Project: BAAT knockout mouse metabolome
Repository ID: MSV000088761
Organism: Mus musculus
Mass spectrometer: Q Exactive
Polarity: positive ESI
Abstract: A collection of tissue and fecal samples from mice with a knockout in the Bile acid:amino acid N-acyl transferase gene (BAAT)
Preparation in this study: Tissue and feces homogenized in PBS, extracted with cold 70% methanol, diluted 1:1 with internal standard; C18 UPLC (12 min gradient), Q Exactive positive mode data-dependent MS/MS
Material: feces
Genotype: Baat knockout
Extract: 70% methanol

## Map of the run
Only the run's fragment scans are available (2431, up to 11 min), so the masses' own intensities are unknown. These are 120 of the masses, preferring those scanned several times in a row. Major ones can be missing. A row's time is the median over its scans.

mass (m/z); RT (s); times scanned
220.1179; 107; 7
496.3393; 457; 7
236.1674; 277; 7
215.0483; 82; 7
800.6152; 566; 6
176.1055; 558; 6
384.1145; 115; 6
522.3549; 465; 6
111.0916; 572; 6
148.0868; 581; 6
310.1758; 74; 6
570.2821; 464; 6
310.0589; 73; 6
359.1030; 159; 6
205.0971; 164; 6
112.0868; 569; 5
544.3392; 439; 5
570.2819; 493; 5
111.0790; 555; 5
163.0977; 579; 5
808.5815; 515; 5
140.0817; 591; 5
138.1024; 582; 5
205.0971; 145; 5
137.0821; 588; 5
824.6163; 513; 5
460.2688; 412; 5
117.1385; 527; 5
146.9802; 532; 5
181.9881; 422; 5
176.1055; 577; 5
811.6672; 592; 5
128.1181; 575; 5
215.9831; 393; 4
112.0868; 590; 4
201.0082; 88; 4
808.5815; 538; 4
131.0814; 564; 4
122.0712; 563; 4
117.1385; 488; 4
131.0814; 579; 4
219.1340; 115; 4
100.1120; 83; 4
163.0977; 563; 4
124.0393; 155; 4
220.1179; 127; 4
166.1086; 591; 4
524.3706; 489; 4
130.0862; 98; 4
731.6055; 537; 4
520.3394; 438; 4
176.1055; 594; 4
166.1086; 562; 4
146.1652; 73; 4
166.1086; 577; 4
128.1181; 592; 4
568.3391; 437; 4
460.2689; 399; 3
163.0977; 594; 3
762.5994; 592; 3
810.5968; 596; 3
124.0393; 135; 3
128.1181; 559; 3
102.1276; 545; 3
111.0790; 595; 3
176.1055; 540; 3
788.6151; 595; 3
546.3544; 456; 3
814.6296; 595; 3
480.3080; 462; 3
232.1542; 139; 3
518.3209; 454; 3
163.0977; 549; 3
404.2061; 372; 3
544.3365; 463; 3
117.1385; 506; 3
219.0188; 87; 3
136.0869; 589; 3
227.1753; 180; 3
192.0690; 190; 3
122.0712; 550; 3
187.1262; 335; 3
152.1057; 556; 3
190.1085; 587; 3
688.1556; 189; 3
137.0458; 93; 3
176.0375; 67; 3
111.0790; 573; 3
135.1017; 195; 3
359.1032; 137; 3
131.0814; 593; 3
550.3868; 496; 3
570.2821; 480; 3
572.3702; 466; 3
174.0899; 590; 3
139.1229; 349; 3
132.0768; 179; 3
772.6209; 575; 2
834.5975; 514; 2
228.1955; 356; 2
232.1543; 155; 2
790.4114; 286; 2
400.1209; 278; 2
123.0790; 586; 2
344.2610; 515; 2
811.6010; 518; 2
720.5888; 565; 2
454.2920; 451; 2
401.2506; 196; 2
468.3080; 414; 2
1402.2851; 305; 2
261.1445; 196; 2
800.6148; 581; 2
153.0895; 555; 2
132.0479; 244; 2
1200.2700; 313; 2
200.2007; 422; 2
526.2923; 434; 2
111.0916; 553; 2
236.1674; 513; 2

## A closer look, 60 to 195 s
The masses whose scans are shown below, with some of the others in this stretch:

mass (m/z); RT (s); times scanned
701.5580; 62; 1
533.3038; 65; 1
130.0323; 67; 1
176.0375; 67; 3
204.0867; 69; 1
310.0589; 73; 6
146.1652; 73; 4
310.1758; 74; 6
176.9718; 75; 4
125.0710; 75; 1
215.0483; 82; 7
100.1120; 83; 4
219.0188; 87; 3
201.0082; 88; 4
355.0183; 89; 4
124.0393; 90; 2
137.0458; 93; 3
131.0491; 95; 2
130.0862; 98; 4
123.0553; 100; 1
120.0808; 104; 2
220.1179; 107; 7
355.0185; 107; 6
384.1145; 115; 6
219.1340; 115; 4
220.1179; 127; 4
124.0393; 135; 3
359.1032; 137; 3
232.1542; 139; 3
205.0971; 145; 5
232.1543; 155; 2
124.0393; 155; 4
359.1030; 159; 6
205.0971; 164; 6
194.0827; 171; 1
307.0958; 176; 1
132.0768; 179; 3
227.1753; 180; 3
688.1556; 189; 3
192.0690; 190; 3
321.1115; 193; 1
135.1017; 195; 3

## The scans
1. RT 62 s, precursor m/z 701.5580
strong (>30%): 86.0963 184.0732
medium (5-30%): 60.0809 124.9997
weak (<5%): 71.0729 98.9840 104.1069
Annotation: Lipid: SM 34:2;O2 (C39H77N2O6P, [M+H]+).
Annotated peaks:
m/z 60.0809 C3H10N+
m/z 86.0963 C5H12N+
m/z 124.9997 C2H6O4P+
m/z 184.0732 C5H15NO4P+

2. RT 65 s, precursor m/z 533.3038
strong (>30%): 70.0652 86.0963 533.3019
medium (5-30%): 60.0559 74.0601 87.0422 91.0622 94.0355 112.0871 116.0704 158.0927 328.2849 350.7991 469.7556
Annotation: Small ions: 116.0704 C5H10NO2+, 112.0871 C5H10N3+, 86.0963 C5H12N+, 74.0601 C3H8NO+, 70.0652 C4H8N+. Commonly read as 86.0963 (leucine or isoleucine immonium), 70.0652 (proline immonium), though other structures fit. No confident formula. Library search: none.

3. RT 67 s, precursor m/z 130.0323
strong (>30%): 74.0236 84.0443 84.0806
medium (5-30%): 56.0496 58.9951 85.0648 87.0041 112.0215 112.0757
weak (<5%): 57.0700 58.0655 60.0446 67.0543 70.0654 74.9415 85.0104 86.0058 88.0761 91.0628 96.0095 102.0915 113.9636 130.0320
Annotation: Precursor loses H2O to 112.0215. Small ions: 84.0443 C4H6NO+, 56.0496 C3H6N+. Commonly read as 84.0443 (glutamate or glutamine fragment), though other structures fit. No confident formula. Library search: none.

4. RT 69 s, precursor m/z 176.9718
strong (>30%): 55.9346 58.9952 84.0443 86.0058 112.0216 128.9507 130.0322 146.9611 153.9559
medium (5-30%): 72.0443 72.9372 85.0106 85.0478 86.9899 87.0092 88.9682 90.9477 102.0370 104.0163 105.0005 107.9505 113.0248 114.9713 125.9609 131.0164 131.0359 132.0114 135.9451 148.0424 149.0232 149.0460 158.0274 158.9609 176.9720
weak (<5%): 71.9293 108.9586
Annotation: Reads as inorganic or metal-containing ion. This scan alone may not settle the call.

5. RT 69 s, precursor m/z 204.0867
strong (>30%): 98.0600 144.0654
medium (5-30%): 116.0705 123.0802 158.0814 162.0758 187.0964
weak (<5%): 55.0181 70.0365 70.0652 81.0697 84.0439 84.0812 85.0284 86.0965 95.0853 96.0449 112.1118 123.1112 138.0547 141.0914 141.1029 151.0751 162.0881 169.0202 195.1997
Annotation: Ion formula C8H14NO5+; adduct and structure open. Likely class: Carboxylic acids and derivatives.
Annotated peaks:
m/z 70.0652 C4H8N+ loss of C4H6O5
m/z 95.0853 C7H11+ loss of CH3NO5
m/z 98.0600 C5H8NO+ loss of C3H6O4
m/z 116.0705 C5H10NO2+ loss of C3H4O3
m/z 144.0654 C6H10NO3+ loss of C2H4O2
m/z 158.0814 C7H12NO3+ loss of CH2O2
m/z 162.0758 C6H12NO4+ loss of C2H2O

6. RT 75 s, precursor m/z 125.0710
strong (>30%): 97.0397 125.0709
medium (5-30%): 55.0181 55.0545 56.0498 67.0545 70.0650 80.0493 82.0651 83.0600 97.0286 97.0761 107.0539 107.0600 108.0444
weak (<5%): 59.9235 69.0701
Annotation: Ion formula C6H9N2O+; adduct and structure open.
Annotated peaks:
m/z 55.0181 C3H3O+ loss of C3H6N2
m/z 55.0545 C4H7+ loss of C2H2N2O
m/z 56.0498 C3H6N+ loss of C3H3NO
m/z 67.0545 C5H7+ loss of CH2N2O
m/z 69.0701 C5H9+ loss of CN2O
m/z 70.0650 C4H8N+ loss of C2HNO
m/z 80.0493 C5H6N+ loss of CH3NO
m/z 82.0651 C5H8N+ loss of HNCO
m/z 83.0600 C4H7N2+ loss of C2H2O
m/z 97.0397 C4H5N2O+ loss of C2H4
m/z 97.0761 C5H9N2+ loss of CO
m/z 107.0600 C6H7N2+ loss of H2O
m/z 108.0444 C6H6NO+ loss of NH3
m/z 125.0709 C6H9N2O+ (precursor)

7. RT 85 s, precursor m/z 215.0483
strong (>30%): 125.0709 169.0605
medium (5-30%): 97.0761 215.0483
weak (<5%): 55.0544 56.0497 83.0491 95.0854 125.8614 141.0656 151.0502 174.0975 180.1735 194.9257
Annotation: Best ion formula, uncertain: C8H11N2O3S+.
Annotated peaks:
m/z 97.0761 C5H9N2+ loss of C3H2O3S
m/z 125.0709 C6H9N2O+ loss of C2H2O2S
m/z 141.0656 C6H9N2O2+ loss of C2H2OS
m/z 151.0502 C7H7N2O2+ loss of CH4OS
m/z 169.0605 C7H9N2O3+ loss of CH2S
m/z 215.0483 C8H11N2O3S+ (precursor)

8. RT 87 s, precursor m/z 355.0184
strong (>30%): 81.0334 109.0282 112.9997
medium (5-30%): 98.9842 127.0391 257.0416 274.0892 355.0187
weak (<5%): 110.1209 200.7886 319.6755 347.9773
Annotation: Likely formula C7H16O12P2 ([M+H]+, ion C7H17O12P2+). Likely class: Organooxygen compounds.
Chance of each structure for C7H16O12P2 [M+H]+:
COP(=O)(O)OC1C(O)C(O)C(O)C(O)C1OP(=O)(O)O (in silico) (11%)
COP(=O)(O)OC1C(O)C(O)C(OP(=O)(O)O)C(O)C1O (in silico) (5%)
COP(=O)(O)OC1C(O)C(O)C(O)C(OP(=O)(O)O)C1O (in silico) (5%)
something else (79%)
Annotated peaks:
m/z 81.0334 C5H5O+
m/z 98.9842 H4O4P+
m/z 109.0282 C6H5O2+
m/z 112.9997 CH6O4P+
m/z 127.0391 C6H7O3+
m/z 257.0416 C7H14O8P+ loss of H3PO4
m/z 355.0187 C7H17O12P2+ (precursor)

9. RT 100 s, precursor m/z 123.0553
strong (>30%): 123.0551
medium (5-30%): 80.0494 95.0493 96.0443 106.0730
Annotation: Likely formula C6H6N2O ([M+H]+, ion C6H7N2O+).
Chance of each structure for C6H6N2O [M+H]+:
Nicotinamide, NC(=O)c1cccnc1 (44%)
Isonicotinamide, NC(=O)c1ccncc1 (10%)
something else (46%)
Annotated peaks:
m/z 80.0494 C5H6N+ loss of HNCO
m/z 96.0443 C5H6NO+ loss of HCN
m/z 123.0551 C6H7N2O+ (precursor)

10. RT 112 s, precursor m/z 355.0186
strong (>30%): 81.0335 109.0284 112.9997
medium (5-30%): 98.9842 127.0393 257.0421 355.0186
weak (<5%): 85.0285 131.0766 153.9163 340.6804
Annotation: Likely formula C7H16O12P2 ([M+H]+, ion C7H17O12P2+).
Chance of each structure for C7H16O12P2 [M+H]+:
COP(=O)(O)OC1C(O)C(O)C(O)C(O)C1OP(=O)(O)O (in silico) (11%)
COP(=O)(O)OC1C(O)C(O)C(OP(=O)(O)O)C(O)C1O (in silico) (5%)
COP(=O)(O)OC1C(O)C(O)C(O)C(OP(=O)(O)O)C1O (in silico) (5%)
something else (79%)
Annotated peaks:
m/z 81.0335 C5H5O+
m/z 98.9842 H4O4P+
m/z 109.0284 C6H5O2+
m/z 112.9997 CH6O4P+
m/z 127.0393 C6H7O3+
m/z 257.0421 C7H14O8P+ loss of H3PO4
m/z 355.0186 C7H17O12P2+ (precursor)

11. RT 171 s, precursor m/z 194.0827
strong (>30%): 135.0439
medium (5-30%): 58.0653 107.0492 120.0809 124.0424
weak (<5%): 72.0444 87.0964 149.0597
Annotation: Small ions: 120.0809 C8H10N+, 107.0492 C7H7O+, 58.0653 C3H8N+. No confident formula. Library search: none.

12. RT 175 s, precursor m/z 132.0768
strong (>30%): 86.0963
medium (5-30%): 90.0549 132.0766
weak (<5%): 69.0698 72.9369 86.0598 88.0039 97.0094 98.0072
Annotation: Ion formula C4H10N3O2+; adduct and structure open. Much of the strong signal is not assigned to this ion.

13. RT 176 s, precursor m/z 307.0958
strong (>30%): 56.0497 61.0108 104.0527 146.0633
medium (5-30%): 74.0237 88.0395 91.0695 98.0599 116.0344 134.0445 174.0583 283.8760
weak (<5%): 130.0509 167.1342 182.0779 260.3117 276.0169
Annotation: Likely formula C11H18N2O6S ([M+H]+, ion C11H19N2O6S+). Likely class: Carboxylic acids and derivatives.
Chance of each structure for C11H18N2O6S [M+H]+:
CSCCC(NC(C)=O)C(=O)NC(CC(=O)O)C(=O)O (in silico) (23%)
something else (77%)
Annotated peaks:
m/z 56.0497 C3H6N+
m/z 61.0108 C2H5S+
m/z 74.0237 C2H4NO2+
m/z 88.0395 C3H6NO2+
m/z 98.0599 C5H8NO+
m/z 104.0527 C4H10NS+
m/z 116.0344 C4H6NO3+ loss of C7H13NO3S
m/z 134.0445 C4H8NO4+ loss of C7H11NO2S
m/z 146.0633 C6H12NOS+ loss of C5H7NO5
m/z 174.0583 C7H12NO2S+ loss of C4H7NO4

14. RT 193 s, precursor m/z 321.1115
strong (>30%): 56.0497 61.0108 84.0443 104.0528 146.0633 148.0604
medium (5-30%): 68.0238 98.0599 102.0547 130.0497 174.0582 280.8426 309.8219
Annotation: Likely formula C12H20N2O6S ([M+H]+, ion C12H21N2O6S+). Likely class: Carboxylic acids and derivatives.
Chance of each structure for C12H20N2O6S [M+H]+:
CSCCC(NC(C)=O)C(=O)NC(CCC(=O)O)C(=O)O (in silico) (23%)
something else (77%)
Annotated peaks:
m/z 56.0497 C3H6N+
m/z 61.0108 C2H5S+
m/z 84.0443 C4H6NO+
m/z 98.0599 C5H8NO+
m/z 102.0547 C4H8NO2+
m/z 104.0528 C4H10NS+
m/z 130.0497 C5H8NO3+ loss of C7H13NO3S
m/z 146.0633 C6H12NOS+ loss of C6H9NO5
m/z 148.0604 C5H10NO4+ loss of C7H11NO2S
m/z 174.0582 C7H12NO2S+ loss of C5H9NO4

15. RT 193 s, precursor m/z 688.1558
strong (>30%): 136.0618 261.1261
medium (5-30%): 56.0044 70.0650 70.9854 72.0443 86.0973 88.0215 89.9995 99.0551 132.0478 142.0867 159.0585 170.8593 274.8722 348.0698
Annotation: 3'-Dephosphocoenzyme A, CC(C)(COP(=O)(O)OP(=O)(O)OCC1OC(n2cnc3c(N)ncnc32)C(O)C1O)C(O)C(=O)NCCC(=O)NCCS; C21H35N7O13P2S, [M+H]+. No standard was run. Likely class: Purine nucleotides.
Chance of each structure for C21H35N7O13P2S [M+H]+:
3'-Dephosphocoenzyme A, CC(C)(COP(=O)(O)OP(=O)(O)OCC1OC(n2cnc3c(N)ncnc32)C(O)C1O)C(O)C(=O)NCCC(=O)NCCS (96%)
something else (4%)
Annotated peaks:
m/z 70.0650 C4H8N+
m/z 72.0443 C3H6NO+
m/z 86.0973 C5H12N+
m/z 88.0215 C3H6NS+
m/z 99.0551 C4H7N2O+
m/z 132.0478 C5H10NOS+ (piece *CCC(=O)NCCS)
m/z 136.0618 C5H6N5+ protonated adenine
m/z 142.0867 C7H12NO2+
m/z 159.0585 C6H11N2OS+

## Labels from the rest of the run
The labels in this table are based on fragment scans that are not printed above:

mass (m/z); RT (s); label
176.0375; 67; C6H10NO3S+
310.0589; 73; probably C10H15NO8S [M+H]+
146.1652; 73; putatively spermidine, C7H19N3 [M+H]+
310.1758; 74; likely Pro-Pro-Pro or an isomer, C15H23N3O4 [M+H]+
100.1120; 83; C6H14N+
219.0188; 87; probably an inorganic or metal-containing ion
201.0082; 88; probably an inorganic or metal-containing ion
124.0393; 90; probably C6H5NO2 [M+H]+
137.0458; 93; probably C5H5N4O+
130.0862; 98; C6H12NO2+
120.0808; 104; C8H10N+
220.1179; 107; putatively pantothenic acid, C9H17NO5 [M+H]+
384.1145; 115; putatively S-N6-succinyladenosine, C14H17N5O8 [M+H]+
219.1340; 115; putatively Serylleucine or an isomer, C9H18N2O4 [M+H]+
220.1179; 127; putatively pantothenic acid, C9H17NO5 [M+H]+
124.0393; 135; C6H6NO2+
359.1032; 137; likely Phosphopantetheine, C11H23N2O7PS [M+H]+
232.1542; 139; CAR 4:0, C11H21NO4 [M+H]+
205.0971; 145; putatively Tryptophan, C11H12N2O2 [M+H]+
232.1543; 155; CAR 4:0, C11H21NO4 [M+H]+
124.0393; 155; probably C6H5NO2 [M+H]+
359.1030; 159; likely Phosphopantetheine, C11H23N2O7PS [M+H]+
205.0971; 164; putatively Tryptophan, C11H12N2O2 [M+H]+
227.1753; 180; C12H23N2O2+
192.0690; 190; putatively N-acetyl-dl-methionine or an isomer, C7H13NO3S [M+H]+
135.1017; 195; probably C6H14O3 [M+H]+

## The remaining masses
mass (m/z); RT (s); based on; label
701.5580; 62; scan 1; SM 34:2;O2, C39H77N2O6P [M+H]+
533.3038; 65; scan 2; no label
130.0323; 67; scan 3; no label
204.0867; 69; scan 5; C8H14NO5+
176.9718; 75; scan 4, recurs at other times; probably an inorganic or metal-containing ion (perhaps background, or a peak's tail)
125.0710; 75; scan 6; C6H9N2O+
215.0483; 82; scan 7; tentatively C8H11N2O3S+
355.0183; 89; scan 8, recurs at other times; probably C7H16O12P2 [M+H]+ (perhaps background, or a peak's tail)
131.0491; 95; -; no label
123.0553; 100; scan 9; probably C6H6N2O [M+H]+
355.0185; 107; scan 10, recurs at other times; probably C7H16O12P2 [M+H]+ (perhaps background, or a peak's tail)
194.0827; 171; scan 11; no label
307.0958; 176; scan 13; probably C11H18N2O6S [M+H]+
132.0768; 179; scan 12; probably C4H10N3O2+ (the spectrum may be mixed)
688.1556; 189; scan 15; 3'-Dephosphocoenzyme A, C21H35N7O13P2S [M+H]+
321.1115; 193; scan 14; probably C12H20N2O6S [M+H]+